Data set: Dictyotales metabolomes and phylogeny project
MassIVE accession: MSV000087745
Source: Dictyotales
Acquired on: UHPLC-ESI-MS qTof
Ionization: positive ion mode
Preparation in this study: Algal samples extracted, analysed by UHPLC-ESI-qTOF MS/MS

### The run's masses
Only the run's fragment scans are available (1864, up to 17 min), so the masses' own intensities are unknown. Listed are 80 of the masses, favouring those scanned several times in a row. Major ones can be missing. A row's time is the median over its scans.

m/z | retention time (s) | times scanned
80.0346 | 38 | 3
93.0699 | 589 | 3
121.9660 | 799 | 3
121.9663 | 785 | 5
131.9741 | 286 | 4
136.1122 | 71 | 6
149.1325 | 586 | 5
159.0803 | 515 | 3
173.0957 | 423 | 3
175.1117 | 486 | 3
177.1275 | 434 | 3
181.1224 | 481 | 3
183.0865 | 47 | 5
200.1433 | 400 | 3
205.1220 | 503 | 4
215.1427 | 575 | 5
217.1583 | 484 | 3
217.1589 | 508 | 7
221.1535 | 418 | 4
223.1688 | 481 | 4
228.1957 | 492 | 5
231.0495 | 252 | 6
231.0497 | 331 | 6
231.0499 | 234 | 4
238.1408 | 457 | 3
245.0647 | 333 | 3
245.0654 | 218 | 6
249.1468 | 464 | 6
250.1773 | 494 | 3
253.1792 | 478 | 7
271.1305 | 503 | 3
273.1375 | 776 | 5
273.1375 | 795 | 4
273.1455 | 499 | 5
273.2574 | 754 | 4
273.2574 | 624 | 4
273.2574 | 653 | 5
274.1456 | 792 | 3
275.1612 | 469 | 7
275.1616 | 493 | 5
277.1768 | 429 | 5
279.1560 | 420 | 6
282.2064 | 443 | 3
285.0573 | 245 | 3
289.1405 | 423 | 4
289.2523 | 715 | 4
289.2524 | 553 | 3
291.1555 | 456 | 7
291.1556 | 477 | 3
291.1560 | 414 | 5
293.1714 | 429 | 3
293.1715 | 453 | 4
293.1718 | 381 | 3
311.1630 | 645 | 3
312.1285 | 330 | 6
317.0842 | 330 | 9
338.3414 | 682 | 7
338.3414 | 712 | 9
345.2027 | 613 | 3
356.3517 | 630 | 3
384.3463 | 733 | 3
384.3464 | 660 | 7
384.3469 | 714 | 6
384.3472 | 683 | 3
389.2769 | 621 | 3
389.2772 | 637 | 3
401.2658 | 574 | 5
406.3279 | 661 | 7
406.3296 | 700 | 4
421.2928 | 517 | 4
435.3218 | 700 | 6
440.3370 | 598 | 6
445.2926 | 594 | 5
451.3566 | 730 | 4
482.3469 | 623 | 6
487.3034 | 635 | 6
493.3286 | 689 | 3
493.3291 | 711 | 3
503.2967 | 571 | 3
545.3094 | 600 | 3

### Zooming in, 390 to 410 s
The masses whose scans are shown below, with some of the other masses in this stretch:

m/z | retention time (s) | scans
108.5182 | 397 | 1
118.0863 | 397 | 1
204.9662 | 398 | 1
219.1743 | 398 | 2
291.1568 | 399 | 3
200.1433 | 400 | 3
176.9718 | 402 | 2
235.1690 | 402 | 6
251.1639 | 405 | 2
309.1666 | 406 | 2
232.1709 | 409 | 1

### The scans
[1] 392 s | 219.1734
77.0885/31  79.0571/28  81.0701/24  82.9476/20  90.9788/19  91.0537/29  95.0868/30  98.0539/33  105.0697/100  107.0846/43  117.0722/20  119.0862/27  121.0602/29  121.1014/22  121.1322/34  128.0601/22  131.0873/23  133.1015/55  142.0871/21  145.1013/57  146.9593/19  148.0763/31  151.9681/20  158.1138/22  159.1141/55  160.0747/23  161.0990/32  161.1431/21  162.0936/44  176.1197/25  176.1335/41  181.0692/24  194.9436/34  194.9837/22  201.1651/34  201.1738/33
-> The ion is C15H23O+. Much of the strong signal is not assigned to this ion.

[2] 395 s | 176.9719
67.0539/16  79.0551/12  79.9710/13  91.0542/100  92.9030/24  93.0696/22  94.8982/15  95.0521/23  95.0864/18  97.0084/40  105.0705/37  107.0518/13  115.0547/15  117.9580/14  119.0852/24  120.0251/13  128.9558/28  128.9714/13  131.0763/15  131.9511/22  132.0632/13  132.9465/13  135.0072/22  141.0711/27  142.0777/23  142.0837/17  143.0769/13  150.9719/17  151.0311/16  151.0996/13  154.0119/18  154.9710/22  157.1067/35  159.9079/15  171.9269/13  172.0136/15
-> Precursor loses CH3NO to 131.9511.

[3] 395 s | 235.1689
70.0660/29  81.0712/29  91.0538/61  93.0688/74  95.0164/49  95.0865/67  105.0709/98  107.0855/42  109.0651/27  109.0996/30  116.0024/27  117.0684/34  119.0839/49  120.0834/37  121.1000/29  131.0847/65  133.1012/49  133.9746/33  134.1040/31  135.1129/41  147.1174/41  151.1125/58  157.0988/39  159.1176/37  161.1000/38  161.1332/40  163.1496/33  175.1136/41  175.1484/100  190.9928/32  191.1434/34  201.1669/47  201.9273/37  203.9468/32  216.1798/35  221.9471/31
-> Precursor loses C2H4O2 to 175.1484. Low-mass fragments fit 133.1012 C10H13+, 109.0651 C7H9O+, 107.0855 C8H11+, 91.0538 C7H7+.

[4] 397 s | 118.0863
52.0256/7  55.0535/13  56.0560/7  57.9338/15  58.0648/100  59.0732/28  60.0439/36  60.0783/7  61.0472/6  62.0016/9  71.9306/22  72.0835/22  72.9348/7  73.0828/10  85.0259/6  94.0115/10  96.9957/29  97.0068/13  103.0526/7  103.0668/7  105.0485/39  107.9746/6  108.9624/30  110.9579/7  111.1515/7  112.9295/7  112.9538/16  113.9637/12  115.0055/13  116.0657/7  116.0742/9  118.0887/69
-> Precursor loses C2H4O2 to 58.0648. Low-mass fragments fit 60.0439 C2H6NO+, 58.0648 C3H8N+.

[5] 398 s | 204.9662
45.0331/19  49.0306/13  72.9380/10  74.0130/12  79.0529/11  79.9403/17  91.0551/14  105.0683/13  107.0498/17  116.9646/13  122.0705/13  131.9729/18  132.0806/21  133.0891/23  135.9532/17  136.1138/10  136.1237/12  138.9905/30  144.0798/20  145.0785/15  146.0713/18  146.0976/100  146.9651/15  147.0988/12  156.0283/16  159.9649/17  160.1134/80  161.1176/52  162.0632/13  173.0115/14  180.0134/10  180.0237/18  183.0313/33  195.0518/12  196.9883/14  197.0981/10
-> Unassigned.

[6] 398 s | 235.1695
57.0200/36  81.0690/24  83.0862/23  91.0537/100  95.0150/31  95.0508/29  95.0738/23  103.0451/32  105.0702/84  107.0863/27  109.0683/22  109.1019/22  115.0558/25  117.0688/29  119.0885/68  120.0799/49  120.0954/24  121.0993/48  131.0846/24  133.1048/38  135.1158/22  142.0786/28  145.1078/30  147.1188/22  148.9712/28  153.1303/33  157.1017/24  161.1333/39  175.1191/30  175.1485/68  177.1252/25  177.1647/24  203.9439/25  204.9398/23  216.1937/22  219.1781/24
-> Precursor loses C2H4O2 to 175.1485. Low-mass fragments fit 105.0702 C8H9+, 91.0537 C7H7+.

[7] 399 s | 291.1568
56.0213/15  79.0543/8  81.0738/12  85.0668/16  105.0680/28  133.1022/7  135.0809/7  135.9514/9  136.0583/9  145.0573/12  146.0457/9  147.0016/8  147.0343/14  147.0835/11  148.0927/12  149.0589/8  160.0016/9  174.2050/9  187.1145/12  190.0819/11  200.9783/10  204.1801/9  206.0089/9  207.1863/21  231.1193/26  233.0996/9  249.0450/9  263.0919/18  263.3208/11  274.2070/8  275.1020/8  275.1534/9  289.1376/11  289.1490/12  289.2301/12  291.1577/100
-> Low-mass fragments fit 146.0457 C6H4N5+, 79.0543 C6H7+.

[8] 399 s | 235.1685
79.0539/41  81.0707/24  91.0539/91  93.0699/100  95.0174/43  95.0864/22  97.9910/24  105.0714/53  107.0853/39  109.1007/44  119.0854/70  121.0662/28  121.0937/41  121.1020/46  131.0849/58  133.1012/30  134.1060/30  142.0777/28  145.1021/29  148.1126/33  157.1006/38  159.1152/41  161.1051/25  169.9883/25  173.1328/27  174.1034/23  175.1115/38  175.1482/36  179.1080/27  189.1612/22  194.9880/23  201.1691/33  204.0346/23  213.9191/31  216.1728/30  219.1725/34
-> The ion is C15H23O2+.

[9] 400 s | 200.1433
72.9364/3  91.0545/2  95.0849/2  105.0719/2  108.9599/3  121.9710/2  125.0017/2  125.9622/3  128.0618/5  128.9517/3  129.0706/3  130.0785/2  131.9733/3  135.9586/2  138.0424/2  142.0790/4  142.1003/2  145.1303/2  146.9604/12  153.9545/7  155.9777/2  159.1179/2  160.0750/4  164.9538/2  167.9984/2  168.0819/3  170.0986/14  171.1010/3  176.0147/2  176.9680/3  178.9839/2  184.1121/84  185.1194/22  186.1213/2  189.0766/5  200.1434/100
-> Ion formula probably C14H18N+. The call may need more than this one scan. Confidence 0.68.
Peak assignments:
  184.1121 C13H14N+ (loss of CH4)
  185.1194 C13H15N+•
  200.1434 C14H18N+ (precursor)

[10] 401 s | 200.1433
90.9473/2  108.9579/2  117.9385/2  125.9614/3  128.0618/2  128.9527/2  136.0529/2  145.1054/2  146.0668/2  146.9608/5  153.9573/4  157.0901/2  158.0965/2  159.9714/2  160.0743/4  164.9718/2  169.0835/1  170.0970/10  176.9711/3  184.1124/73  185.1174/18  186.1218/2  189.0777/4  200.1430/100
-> Ion formula probably C14H18N+. The call may need more than this one scan. Confidence 0.74.
Peak assignments:
  170.0970 C12H12N+ (loss of C2H6)
  184.1124 C13H14N+ (loss of CH4)
  200.1430 C14H18N+ (precursor)

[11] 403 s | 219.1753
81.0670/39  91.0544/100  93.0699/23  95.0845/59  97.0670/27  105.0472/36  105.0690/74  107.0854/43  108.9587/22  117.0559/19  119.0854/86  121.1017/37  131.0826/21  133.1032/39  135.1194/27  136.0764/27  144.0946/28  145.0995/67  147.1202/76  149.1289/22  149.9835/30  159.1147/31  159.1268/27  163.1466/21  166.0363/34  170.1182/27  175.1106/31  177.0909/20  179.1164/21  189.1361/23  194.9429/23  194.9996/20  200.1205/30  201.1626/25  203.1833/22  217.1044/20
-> Low-mass fragments fit 119.0854 C9H11+, 107.0854 C8H11+, 93.0699 C7H9+, 91.0544 C7H7+.

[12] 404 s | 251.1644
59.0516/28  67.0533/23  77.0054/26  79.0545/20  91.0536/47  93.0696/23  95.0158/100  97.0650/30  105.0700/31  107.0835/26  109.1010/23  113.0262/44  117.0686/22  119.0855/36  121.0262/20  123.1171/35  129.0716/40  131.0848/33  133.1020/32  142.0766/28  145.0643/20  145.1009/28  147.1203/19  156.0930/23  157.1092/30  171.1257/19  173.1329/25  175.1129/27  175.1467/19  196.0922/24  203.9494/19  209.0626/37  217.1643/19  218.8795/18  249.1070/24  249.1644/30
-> The ion is C15H23O3+. A better scan would help confirm this. Much of the strong signal is not assigned to this ion.

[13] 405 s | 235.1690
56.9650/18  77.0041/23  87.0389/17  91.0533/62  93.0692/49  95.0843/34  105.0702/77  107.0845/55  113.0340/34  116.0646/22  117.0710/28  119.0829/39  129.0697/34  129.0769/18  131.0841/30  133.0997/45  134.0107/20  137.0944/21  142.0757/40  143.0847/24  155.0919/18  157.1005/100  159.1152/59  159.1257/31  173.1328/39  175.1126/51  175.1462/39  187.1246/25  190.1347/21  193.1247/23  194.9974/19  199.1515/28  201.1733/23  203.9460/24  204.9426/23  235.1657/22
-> The ion is C15H23O2+.

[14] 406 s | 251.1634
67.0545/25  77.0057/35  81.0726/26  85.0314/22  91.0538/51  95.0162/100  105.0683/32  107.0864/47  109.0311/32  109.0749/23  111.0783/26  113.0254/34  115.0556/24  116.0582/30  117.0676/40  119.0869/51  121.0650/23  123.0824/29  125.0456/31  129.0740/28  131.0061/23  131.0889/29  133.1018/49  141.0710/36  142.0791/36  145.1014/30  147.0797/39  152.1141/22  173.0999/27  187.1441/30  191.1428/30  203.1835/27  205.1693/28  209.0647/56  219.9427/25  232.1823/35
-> Precursor loses C2H4O2 to 191.1428. Low-mass fragments fit 145.1014 C11H13+, 121.0650 C8H9O+, 91.0538 C7H7+, 67.0545 C5H7+.

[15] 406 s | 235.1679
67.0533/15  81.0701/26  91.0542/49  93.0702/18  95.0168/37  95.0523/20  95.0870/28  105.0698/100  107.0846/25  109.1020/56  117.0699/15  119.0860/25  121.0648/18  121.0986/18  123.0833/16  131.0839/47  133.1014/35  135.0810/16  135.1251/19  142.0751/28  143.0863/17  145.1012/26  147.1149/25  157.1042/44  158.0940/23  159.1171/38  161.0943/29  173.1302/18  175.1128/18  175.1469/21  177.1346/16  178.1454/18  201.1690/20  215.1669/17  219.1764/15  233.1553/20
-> The ion is C15H23O2+.

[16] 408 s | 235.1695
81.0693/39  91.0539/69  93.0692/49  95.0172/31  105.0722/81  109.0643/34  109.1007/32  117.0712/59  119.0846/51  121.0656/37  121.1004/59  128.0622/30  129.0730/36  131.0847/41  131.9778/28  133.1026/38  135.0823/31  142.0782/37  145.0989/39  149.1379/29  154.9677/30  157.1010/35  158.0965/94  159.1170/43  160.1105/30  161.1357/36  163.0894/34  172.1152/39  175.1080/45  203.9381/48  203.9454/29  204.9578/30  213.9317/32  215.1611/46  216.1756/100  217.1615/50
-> The ion is C15H23O2+. A better scan would help confirm this. Much of the strong signal is not assigned to this ion.

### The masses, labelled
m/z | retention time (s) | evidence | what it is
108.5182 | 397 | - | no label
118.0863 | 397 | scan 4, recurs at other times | no label (perhaps background, or a peak's tail)
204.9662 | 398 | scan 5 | no label
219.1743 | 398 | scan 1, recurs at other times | probably C15H23O+ (the spectrum may be mixed) (perhaps background, or a peak's tail)
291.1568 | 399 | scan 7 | no label
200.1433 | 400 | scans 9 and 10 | tentatively C14H18N+
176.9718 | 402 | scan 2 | no label
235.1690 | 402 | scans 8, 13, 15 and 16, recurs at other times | probably C15H23O2+ (perhaps background, or a peak's tail)
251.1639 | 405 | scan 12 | probably C15H23O3+ (the spectrum may be mixed)
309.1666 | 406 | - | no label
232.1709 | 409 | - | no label